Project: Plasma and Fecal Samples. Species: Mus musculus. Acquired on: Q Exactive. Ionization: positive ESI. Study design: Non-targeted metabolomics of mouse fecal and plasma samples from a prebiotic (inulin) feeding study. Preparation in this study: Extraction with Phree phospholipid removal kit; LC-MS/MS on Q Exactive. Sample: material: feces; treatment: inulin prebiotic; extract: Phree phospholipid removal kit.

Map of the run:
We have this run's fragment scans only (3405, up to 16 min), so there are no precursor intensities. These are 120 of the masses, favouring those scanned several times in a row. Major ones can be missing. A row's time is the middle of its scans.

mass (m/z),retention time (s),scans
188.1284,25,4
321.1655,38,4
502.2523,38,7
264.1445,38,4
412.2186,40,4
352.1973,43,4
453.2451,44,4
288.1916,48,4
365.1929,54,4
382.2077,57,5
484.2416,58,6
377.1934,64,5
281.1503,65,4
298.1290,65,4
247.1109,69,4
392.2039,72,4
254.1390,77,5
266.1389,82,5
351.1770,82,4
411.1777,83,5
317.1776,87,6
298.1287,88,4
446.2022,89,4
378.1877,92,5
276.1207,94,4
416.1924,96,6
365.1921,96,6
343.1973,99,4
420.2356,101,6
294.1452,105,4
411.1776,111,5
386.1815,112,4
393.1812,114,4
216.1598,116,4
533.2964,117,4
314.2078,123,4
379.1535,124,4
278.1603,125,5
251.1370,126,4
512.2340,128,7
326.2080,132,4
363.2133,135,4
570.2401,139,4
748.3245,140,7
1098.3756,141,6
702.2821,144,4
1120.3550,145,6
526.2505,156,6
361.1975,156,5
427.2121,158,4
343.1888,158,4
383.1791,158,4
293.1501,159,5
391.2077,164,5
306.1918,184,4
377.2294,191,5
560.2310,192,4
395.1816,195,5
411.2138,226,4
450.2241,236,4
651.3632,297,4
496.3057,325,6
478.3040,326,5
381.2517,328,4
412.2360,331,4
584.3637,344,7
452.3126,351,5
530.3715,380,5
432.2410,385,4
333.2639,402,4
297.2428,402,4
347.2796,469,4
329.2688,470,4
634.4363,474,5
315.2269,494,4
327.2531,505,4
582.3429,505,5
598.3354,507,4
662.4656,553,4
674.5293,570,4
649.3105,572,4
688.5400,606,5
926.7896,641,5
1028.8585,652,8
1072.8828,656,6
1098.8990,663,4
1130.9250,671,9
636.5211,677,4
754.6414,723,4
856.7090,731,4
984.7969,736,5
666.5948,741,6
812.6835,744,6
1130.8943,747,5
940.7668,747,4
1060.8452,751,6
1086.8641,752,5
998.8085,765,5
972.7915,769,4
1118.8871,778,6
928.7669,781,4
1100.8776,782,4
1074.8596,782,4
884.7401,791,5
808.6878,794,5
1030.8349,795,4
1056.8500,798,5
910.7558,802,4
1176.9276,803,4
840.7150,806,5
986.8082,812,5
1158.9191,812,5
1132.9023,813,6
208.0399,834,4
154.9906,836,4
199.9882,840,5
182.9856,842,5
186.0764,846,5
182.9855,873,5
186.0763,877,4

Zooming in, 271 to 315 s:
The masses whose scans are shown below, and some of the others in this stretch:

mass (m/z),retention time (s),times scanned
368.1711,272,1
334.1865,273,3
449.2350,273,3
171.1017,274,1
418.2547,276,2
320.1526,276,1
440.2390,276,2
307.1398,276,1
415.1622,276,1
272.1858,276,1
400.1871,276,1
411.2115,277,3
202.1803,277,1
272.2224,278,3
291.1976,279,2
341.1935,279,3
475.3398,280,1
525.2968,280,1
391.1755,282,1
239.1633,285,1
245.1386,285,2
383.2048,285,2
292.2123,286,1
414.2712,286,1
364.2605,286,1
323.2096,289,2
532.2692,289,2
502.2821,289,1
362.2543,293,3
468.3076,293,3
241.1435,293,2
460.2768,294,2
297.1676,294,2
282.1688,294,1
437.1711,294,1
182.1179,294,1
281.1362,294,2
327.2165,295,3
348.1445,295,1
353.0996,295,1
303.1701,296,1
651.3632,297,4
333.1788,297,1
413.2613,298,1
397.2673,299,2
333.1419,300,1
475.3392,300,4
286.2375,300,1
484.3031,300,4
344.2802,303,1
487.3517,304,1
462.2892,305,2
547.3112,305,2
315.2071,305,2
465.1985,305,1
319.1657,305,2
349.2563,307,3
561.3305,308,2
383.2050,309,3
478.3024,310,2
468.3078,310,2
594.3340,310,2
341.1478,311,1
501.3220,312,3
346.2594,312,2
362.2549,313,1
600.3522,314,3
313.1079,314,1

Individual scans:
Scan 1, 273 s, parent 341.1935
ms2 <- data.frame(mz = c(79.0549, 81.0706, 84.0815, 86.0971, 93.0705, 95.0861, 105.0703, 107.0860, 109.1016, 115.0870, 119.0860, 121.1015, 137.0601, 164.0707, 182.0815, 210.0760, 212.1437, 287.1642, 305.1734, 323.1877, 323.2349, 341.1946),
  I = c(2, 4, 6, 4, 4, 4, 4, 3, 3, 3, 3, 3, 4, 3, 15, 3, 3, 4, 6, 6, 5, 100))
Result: Mass differences fit 2 H2O to 305.1734. Small ions: 121.1015 C9H13+, 119.0860 C9H11+, 115.0870 C5H11N2O+, 109.1016 C8H13+, 107.0860 C8H11+, 105.0703 C8H9+, 95.0861 C7H11+, 93.0705 C7H9+, 86.0971 C5H12N+, 84.0815 C5H10N+, 81.0706 C6H9+, 79.0549 C6H7+. Often a marker: 86.0971 (leucine or isoleucine immonium), 84.0815 (lysine or pipecolate immonium); isomers are possible. No confident formula. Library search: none.

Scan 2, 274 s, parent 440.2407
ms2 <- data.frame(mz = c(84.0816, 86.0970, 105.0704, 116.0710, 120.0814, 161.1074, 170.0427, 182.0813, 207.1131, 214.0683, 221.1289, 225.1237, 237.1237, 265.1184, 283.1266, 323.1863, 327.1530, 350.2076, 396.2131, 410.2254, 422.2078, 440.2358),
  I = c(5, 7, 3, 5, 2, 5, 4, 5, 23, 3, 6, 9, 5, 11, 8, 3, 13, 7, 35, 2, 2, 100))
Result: Small ions: 161.1074 C10H13N2+, 120.0814 C8H10N+, 116.0710 C5H10NO2+, 105.0704 C8H9+, 86.0970 C5H12N+, 84.0816 C5H10N+. Often a marker: 86.0970 (leucine or isoleucine immonium); isomers are possible. No confident formula. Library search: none.

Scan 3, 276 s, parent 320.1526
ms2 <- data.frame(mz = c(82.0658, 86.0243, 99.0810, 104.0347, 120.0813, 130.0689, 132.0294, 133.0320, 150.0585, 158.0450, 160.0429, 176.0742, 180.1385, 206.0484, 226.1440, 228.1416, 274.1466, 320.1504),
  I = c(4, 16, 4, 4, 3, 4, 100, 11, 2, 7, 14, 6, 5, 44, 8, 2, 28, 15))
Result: Ion C14H26NO5S+, likely [M+H]+ of C14H25NO5S; structure open. (p = 0.93). Class: Carboxylic acids and derivatives.
Assigned peaks: 82.0658 = C5H8N+; 86.0243 = C3H4NO2+; 132.0294 = C4H6NO4+ loss of C10H20OS; 158.0450 = C6H8NO4+ loss of C8H18OS; 160.0429 = C6H10NO2S+ loss of C8H16O3; 176.0742 = C7H14NO2S+ loss of C7H12O3; 180.1385 = C11H18NO+ loss of C3H8O4S; 206.0484 = C7H12NO4S+ loss of C7H14O; 226.1440 = C12H20NO3+ loss of C2H6O2S; 274.1466 = C13H24NO3S+ loss of CH2O2; 320.1504 = C14H26NO5S+ (precursor)
Ranked candidates for C14H25NO5S [M+H]+: CCCCCC(=O)CC(NC(CCSC)C(=O)O)C(=O)O (in silico), p=0.17; none of these, p=0.83

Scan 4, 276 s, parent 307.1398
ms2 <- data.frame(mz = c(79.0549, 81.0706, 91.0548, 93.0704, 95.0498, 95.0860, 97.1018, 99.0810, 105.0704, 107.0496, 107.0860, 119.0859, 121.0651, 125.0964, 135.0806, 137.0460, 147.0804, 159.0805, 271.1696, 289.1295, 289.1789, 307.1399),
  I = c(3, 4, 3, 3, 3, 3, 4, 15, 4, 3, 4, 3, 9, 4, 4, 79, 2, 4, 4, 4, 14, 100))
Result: Formula candidates: C14H19N4O4+, score 0.60. The first would be C14H18N4O4 as [M+H]+. Under C14H19N4O4+: peaks explained: 289.1295 C14H17N4O3+, 159.0805 C11H11O+, 137.0460 C5H5N4O+, 135.0806 C9H11O+, 125.0964 C8H13O+, 121.0651 C8H9O+, 119.0859 C9H11+, 107.0860 C8H11+, 105.0704 C8H9+, 99.0810 C6H11O+, 97.1018 C7H13+, 95.0498 C6H7O+, 93.0704 C7H9+, 81.0706 C6H9+. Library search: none.

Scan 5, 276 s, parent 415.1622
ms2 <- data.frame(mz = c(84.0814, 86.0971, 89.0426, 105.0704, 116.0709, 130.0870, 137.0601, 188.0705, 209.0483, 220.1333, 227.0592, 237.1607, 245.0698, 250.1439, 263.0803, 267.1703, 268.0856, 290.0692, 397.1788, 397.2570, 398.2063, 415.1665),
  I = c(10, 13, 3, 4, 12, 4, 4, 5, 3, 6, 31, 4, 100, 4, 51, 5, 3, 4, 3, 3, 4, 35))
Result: Small ions: 116.0709 C5H10NO2+, 86.0971 C5H12N+, 84.0814 C5H10N+. Formula candidates: C20H23N4O6+, score 0.19. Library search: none.

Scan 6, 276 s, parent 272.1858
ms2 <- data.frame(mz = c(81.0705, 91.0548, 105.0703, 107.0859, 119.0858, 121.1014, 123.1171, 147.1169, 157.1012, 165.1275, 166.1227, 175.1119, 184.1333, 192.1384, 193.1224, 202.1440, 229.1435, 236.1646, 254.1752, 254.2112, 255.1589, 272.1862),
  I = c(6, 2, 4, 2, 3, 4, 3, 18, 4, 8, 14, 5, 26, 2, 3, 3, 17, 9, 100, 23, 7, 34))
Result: Composition C14H26NO4+; not identified further. (p = 0.97).
Assigned peaks: 81.0705 = C6H9+ loss of C8H17NO4; 121.1014 = C9H13+ loss of C5H13NO4; 147.1169 = C11H15+; 165.1275 = C11H17O+ loss of C3H9NO3; 166.1227 = C10H16NO+ loss of C4H10O3; 175.1119 = C12H15O+; 184.1333 = C10H18NO2+ loss of C4H8O2; 229.1435 = C12H21O4+ loss of C2H5N; 236.1646 = C14H22NO2+ loss of 2 H2O; 254.1752 = C14H24NO3+ loss of H2O; 255.1589 = C14H23O4+ loss of NH3; 272.1862 = C14H26NO4+ (precursor)

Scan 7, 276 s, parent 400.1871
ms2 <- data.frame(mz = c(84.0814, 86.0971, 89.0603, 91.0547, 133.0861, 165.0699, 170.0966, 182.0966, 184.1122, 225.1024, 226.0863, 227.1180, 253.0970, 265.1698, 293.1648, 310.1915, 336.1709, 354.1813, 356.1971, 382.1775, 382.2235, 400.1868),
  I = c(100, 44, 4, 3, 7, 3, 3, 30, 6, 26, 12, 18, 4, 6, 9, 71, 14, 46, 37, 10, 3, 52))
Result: Tentative composition C21H26N3O5+. (p = 0.78).
Assigned peaks: 84.0814 = C5H10N+; 86.0971 = C5H12N+; 182.0966 = C13H12N+; 184.1122 = C13H14N+; 225.1024 = C14H13N2O+ loss of C7H13NO4; 226.0863 = C14H12NO2+ loss of C7H14N2O3; 227.1180 = C14H15N2O+ loss of C7H11NO4; 265.1698 = C18H21N2+ loss of C3H5NO5; 293.1648 = C19H21N2O+ loss of C2H5NO4; 310.1915 = C19H24N3O+ loss of C2H2O4; 336.1709 = C20H22N3O2+ loss of CH2O2 + H2O; 354.1813 = C20H24N3O3+ loss of CH2O2; 356.1971 = C20H26N3O3+ loss of CO2; 382.1775 = C21H24N3O4+ loss of H2O; 400.1868 = C21H26N3O5+ (precursor)

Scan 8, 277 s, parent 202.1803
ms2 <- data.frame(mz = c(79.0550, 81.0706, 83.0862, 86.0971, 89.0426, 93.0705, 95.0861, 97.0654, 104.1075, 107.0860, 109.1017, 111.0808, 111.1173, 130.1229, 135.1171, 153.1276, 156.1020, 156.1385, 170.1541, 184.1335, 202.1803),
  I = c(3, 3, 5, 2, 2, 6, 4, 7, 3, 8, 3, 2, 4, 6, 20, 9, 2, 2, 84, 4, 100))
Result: Ion C11H24NO2+, likely [M+H]+ of C11H23NO2; structure open. (p = 0.98).
Assigned peaks: 83.0862 = C6H11+ loss of C5H13NO2; 93.0705 = C7H9+; 95.0861 = C7H11+; 97.0654 = C6H9O+; 107.0860 = C8H11+; 111.1173 = C8H15+ loss of C3H9NO2; 130.1229 = C7H16NO+ loss of C4H8O; 135.1171 = C10H15+; 153.1276 = C10H17O+; 170.1541 = C10H20NO+ loss of CH4O; 202.1803 = C11H24NO2+ (precursor)

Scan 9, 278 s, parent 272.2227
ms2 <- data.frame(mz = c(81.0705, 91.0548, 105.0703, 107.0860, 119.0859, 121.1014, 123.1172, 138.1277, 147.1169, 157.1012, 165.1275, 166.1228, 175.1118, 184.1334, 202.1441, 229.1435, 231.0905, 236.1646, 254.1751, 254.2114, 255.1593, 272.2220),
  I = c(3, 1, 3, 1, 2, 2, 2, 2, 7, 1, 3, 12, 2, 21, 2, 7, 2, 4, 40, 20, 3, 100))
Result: Ion C15H30NO3+, likely [M+H]+ of C15H29NO3; structure open.

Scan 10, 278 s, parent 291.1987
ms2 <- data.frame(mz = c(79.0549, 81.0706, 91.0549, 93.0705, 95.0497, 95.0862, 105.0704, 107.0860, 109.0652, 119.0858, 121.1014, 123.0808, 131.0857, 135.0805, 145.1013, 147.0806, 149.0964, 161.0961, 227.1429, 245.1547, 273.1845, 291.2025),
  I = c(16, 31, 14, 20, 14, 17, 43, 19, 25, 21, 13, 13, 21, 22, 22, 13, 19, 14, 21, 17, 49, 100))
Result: Small ions: 91.0549 C7H7+, 81.0706 C6H9+, 79.0549 C6H7+. Often a marker: 91.0549 (benzyl or tropylium); isomers are possible. No confident formula. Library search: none.

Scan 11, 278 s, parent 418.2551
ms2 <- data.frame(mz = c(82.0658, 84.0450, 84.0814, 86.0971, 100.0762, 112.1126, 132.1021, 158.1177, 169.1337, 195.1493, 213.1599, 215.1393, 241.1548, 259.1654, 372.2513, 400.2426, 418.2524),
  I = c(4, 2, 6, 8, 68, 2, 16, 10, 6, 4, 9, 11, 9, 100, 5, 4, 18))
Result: Tentative composition C19H36N3O7+. (p = 0.58).
Assigned peaks: 82.0658 = C5H8N+; 84.0814 = C5H10N+; 86.0971 = C5H12N+; 100.0762 = C5H10NO+; 132.1021 = C6H14NO2+; 158.1177 = C8H16NO2+; 169.1337 = C9H17N2O+; 195.1493 = C11H19N2O+; 213.1599 = C11H21N2O2+; 215.1393 = C10H19N2O3+; 241.1548 = C12H21N2O3+ loss of C7H15NO4; 259.1654 = C12H23N2O4+ loss of C7H13NO3; 372.2513 = C18H34N3O5+ loss of CH2O2; 418.2524 = C19H36N3O7+ (precursor)

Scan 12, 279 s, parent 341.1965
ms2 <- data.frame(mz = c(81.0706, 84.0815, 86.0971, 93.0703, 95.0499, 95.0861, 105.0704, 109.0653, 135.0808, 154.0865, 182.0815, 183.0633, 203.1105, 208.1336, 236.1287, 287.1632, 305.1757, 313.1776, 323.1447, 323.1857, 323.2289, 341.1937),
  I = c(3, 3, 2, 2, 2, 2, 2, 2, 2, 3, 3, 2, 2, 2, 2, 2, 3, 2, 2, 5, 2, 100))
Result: Mass differences fit H2O to 323.1857, 2 H2O to 305.1757. Small ions: 135.0808 C9H11O+, 109.0653 C7H9O+, 105.0704 C8H9+, 95.0861 C7H11+, 95.0499 C6H7O+, 93.0703 C7H9+, 86.0971 C5H12N+, 84.0815 C5H10N+, 81.0706 C6H9+. Often a marker: 86.0971 (leucine or isoleucine immonium), 84.0815 (lysine or pipecolate immonium); isomers are possible. No confident formula. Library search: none.

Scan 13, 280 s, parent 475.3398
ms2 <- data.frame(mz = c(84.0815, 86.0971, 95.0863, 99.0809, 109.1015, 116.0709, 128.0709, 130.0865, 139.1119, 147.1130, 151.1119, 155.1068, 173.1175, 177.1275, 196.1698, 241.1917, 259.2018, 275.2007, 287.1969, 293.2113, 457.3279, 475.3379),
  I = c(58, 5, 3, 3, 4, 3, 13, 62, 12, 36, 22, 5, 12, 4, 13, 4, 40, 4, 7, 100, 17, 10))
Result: Small ions: 147.1130 C6H15N2O2+, 139.1119 C9H15O+, 130.0865 C6H12NO2+, 128.0709 C6H10NO2+, 84.0815 C5H10N+. Often a marker: 84.0815 (lysine or pipecolate immonium); isomers are possible. Formula candidates: C25H43N6O3+, score 0.27; C24H47N2O7+, score 0.10. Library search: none.

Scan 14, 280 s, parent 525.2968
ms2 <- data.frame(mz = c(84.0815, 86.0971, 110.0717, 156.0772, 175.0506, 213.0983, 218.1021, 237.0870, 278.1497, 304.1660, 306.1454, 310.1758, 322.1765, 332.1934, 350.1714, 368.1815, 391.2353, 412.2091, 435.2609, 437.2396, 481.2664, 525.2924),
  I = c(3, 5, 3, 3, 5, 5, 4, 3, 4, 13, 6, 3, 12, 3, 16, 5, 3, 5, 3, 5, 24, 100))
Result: Small ions: 156.0772 C6H10N3O2+, 86.0971 C5H12N+, 84.0815 C5H10N+. Often a marker: 86.0971 (leucine or isoleucine immonium); isomers are possible. No confident formula. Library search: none.

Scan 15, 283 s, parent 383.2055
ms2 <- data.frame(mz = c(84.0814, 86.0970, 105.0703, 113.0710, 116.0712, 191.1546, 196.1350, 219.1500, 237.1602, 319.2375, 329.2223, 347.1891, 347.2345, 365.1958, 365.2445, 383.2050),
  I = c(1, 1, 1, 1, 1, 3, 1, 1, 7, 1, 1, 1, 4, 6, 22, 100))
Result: Mass differences fit H2O to 365.1958. Small ions: 84.0814 C5H10N+. No confident formula. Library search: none.

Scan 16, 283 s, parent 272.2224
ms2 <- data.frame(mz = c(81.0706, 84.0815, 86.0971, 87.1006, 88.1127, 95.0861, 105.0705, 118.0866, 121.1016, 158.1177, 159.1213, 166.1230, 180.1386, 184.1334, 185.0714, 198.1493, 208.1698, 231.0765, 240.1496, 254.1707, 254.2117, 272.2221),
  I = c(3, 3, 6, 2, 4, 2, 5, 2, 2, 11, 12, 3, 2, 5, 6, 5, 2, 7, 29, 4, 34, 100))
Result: Ion C15H30NO3+, likely [M+H]+ of C15H29NO3; structure open. (p = 0.85).
Assigned peaks: 81.0706 = C6H9+ loss of C9H21NO3; 84.0815 = C5H10N+ loss of C10H20O3; 86.0971 = C5H12N+ loss of C10H18O3; 88.1127 = C5H14N+ loss of C10H16O3; 95.0861 = C7H11+ loss of C8H19NO3; 105.0705 = C8H9+; 118.0866 = C5H12NO2+ loss of C10H18O; 121.1016 = C9H13+; 158.1177 = C8H16NO2+ loss of C7H14O; 184.1334 = C10H18NO2+ loss of C5H12O; 198.1493 = C11H20NO2+ loss of C4H10O; 208.1698 = C13H22NO+; 254.2117 = C15H28NO2+ loss of H2O; 272.2221 = C15H30NO3+ (precursor)
Ranked candidates for C15H29NO3 [M+H]+: CCC(C)CNC(=O)CCCCCCCCC(=O)O (in silico), p=0.07; CCCCCNC(=O)CCCCCCCCC(=O)O (in silico), p=0.03; none of these, p=0.90

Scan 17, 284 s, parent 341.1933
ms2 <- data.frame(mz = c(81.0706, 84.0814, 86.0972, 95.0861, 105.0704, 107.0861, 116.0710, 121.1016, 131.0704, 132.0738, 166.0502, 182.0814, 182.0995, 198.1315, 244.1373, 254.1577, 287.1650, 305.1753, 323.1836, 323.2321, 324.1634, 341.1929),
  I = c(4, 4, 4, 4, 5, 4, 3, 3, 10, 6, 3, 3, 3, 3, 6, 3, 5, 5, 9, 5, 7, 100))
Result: Mass differences fit H2O to 323.1836. Small ions: 121.1016 C9H13+, 116.0710 C5H10NO2+, 107.0861 C8H11+, 105.0704 C8H9+, 95.0861 C7H11+, 86.0972 C5H12N+, 84.0814 C5H10N+, 81.0706 C6H9+. Often a marker: 86.0972 (leucine or isoleucine immonium), 84.0814 (lysine or pipecolate immonium); isomers are possible. No confident formula. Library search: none.

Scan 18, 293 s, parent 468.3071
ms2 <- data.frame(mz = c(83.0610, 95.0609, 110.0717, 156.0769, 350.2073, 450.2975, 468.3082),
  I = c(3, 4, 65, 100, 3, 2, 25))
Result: Ion C24H42N3O6+, likely [M+H]+ of C24H41N3O6; structure open. (p = 0.97). Class: Carboxylic acids and derivatives.
Assigned peaks: 110.0717 = C5H8N3+; 156.0769 = C6H10N3O2+; 468.3082 = C24H42N3O6+ (precursor)

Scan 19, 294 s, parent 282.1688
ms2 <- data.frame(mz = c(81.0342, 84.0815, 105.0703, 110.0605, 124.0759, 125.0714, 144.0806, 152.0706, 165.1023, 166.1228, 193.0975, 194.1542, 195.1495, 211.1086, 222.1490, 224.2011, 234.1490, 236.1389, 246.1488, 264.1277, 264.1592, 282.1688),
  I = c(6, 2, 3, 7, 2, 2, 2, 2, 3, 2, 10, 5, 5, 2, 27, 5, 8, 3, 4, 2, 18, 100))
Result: Mass differences fit H2O to 264.1592, 2 H2O to 246.1488, C2H4O2 to 222.1490. Small ions: 124.0759 C7H10NO+, 110.0605 C6H8NO+, 105.0703 C8H9+, 84.0815 C5H10N+, 81.0342 C5H5O+. No confident formula. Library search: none.

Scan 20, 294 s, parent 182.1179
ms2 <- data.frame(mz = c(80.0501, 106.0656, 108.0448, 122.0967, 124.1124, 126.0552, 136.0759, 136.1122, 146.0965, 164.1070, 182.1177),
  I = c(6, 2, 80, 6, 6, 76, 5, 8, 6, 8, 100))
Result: Ion C10H16NO2+, likely [M+H]+ of C10H15NO2; structure open. (p = 0.96).
Assigned peaks: 80.0501 = C5H6N+ loss of C5H10O2; 108.0448 = C6H6NO+ loss of C4H10O; 122.0967 = C8H12N+ loss of C2H4O2; 124.1124 = C8H14N+ loss of C2H2O2; 126.0552 = C6H8NO2+ loss of C4H8; 136.0759 = C8H10NO+ loss of C2H6O; 136.1122 = C9H14N+ loss of CH2O2; 146.0965 = C10H12N+ loss of 2 H2O; 164.1070 = C10H14NO+ loss of H2O; 182.1177 = C10H16NO2+ (precursor)

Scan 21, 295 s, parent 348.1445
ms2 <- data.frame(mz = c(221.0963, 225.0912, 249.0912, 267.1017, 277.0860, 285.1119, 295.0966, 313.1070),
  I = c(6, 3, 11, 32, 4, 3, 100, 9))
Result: Composition C18H22NO6+; not identified further. (p = 0.99).
Assigned peaks: 221.0963 = C16H13O+; 249.0912 = C17H13O2+; 267.1017 = C17H15O3+; 295.0966 = C18H15O4+ loss of 2 H2O + NH3; 313.1070 = C18H17O5+ loss of H2O + NH3

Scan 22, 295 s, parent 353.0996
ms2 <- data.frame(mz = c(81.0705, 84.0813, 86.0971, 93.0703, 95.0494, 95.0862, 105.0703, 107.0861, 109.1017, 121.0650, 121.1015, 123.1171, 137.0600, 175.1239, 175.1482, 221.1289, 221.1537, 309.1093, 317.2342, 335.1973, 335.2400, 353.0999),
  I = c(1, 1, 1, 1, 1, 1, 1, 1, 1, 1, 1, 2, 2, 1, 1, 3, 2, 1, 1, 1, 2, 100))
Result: Mass differences fit CO2 to 309.1093. Small ions: 123.1171 C9H15+, 121.1015 C9H13+, 121.0650 C8H9O+, 109.1017 C8H13+, 107.0861 C8H11+, 105.0703 C8H9+, 95.0862 C7H11+, 95.0494 C6H7O+, 93.0703 C7H9+, 86.0971 C5H12N+, 84.0813 C5H10N+, 81.0705 C6H9+. Often a marker: 86.0971 (leucine or isoleucine immonium), 84.0813 (lysine or pipecolate immonium); isomers are possible. Formula candidates: C16H21N2O3S2+, score 0.10. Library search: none.

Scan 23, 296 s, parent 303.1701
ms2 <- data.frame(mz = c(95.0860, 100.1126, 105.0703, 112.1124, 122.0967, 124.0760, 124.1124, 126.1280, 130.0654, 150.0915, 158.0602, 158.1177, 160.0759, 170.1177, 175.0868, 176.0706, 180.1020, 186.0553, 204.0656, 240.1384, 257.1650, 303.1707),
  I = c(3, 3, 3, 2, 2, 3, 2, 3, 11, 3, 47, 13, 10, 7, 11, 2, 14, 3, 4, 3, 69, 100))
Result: Ion C17H23N2O3+, likely [M+H]+ of C17H22N2O3; structure open. (p = 0.97).
Assigned peaks: 100.1126 = C6H14N+; 105.0703 = C8H9+ loss of C9H14N2O3; 124.0760 = C7H10NO+ loss of C10H13NO2; 126.1280 = C8H16N+ loss of C9H7NO3; 130.0654 = C9H8N+ loss of C8H15NO3; 150.0915 = C9H12NO+ loss of C8H11NO2; 158.0602 = C10H8NO+ loss of C7H15NO2; 158.1177 = C8H16NO2+ loss of C9H7NO; 160.0759 = C10H10NO+ loss of C7H13NO2; 170.1177 = C9H16NO2+ loss of C8H7NO; 175.0868 = C10H11N2O+ loss of C7H12O2; 180.1020 = C10H14NO2+ loss of C7H9NO; 186.0553 = C11H8NO2+ loss of C6H15NO; 204.0656 = C11H10NO3+ loss of C6H13N; 257.1650 = C16H21N2O+ loss of CH2O2; 303.1707 = C17H23N2O3+ (precursor)

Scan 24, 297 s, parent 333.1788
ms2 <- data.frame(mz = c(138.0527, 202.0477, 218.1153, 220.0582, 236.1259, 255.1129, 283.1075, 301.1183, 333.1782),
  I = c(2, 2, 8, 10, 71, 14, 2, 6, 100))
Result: Ion C16H26N2NaO4+, likely [M+Na]+ of C16H26N2O4; structure open. (p = 0.99). Class: Carboxylic acids and derivatives.
Assigned peaks: 218.1153 = C11H17NNaO2+ loss of C5H9NO2; 220.0582 = C9H11NNaO4+ loss of C7H15N; 236.1259 = C11H19NNaO3+ loss of C5H7NO; 333.1782 = C16H26N2NaO4+ (precursor)
Ranked candidates for C16H26N2O4 [M+Na]+: O=C(CCC(=O)N1CCCC1C(=O)O)NC1CCCCCC1, p=0.17; none of these, p=0.83

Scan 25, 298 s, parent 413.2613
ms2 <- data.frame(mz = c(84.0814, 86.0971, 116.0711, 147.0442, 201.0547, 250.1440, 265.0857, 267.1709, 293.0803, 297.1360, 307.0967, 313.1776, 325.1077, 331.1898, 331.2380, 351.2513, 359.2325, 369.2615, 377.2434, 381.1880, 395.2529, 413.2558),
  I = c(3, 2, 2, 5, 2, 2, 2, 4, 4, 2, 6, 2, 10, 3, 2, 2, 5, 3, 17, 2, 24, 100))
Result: Small ions: 116.0711 C5H10NO2+, 86.0971 C5H12N+, 84.0814 C5H10N+. No confident formula. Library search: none.

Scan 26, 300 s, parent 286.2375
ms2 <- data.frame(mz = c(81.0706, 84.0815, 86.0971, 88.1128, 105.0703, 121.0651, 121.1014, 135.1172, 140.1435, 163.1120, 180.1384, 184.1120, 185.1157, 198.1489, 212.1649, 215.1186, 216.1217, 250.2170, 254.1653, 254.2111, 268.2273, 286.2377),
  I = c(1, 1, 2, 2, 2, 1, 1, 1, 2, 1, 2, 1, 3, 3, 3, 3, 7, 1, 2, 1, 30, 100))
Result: Ion C16H32NO3+, likely [M+H]+ of C16H31NO3; structure open. (p = 0.92).
Assigned peaks: 84.0815 = C5H10N+; 86.0971 = C5H12N+; 88.1128 = C5H14N+ loss of C11H18O3; 105.0703 = C8H9+; 121.0651 = C8H9O+; 135.1172 = C10H15+; 140.1435 = C9H18N+ loss of C7H14O3; 198.1489 = C11H20NO2+ loss of C5H12O; 212.1649 = C12H22NO2+ loss of C4H10O; 250.2170 = C16H28NO+ loss of 2 H2O; 254.2111 = C15H28NO2+ loss of CH4O; 268.2273 = C16H30NO2+ loss of H2O; 286.2377 = C16H32NO3+ (precursor)

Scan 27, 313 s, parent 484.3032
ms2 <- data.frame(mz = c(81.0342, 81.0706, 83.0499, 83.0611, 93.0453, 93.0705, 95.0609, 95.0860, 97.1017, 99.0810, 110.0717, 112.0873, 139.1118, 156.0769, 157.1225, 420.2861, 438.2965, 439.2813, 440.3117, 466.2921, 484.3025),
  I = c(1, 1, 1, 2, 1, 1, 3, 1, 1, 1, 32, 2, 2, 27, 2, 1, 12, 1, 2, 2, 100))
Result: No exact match. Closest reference: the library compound, CCCCCCCCCCCC(=O)NC(Cc1c[nH]cn1)C(=O)O ([M+H]+ 338.2438), shifted by +146.0579 (+C6H10O4). That gives C24H41N3O7 ([M+H]+). The formula is firmer than the structure.
Assigned peaks: 81.0706 = C6H9+; 83.0611 = C4H7N2+; 93.0453 = C5H5N2+; 95.0609 = C5H7N2+; 95.0860 = C7H11+; 110.0717 = C5H8N3+; 112.0873 = C5H10N3+; 156.0769 = C6H10N3O2+; 438.2965 = C23H40N3O5+ loss of CH2O2; 466.2921 = C24H40N3O6+ loss of H2O; 484.3025 = C24H42N3O7+ (precursor)

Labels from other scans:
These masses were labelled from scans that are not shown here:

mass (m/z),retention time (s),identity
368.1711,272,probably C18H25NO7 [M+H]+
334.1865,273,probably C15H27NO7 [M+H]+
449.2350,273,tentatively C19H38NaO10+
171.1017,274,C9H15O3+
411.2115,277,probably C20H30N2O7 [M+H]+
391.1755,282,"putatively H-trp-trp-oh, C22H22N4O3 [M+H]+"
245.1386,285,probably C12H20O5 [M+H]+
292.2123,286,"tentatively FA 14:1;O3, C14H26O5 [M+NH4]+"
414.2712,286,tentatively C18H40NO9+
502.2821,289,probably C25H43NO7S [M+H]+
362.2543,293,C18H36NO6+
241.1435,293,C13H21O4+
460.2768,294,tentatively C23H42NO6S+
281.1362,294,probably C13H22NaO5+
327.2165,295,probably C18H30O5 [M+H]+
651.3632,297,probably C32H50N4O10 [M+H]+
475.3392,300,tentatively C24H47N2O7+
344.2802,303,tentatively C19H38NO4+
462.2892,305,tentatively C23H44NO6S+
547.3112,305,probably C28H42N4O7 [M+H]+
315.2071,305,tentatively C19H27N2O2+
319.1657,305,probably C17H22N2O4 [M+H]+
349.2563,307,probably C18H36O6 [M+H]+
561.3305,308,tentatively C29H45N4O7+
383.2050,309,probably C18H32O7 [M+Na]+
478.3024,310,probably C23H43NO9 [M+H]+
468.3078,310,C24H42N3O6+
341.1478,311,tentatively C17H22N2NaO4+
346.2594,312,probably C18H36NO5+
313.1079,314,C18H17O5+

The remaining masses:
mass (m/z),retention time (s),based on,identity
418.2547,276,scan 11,tentatively C19H36N3O7+
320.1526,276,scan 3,probably C14H25NO5S [M+H]+
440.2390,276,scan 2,unknown
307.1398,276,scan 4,unknown
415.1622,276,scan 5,unknown
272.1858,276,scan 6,C14H26NO4+
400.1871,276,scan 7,tentatively C21H26N3O5+
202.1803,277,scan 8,probably C11H23NO2 [M+H]+
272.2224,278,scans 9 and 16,probably C15H29NO3 [M+H]+
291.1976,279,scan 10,unknown
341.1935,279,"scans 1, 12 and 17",unknown
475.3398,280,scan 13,unknown
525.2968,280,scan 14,unknown
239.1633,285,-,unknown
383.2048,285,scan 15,unknown
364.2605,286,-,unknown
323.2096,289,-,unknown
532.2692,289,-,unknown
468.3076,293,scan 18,probably C24H41N3O6 [M+H]+
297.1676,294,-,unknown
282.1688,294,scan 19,unknown
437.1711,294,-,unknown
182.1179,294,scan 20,probably C10H15NO2 [M+H]+
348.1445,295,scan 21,C18H22NO6+
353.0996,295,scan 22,unknown
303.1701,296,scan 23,probably C17H22N2O3 [M+H]+
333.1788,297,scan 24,probably C16H26N2O4 [M+Na]+
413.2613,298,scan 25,unknown
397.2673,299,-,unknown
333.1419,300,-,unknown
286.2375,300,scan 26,probably C16H31NO3 [M+H]+
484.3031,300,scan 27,probably C24H41N3O7 [M+H]+
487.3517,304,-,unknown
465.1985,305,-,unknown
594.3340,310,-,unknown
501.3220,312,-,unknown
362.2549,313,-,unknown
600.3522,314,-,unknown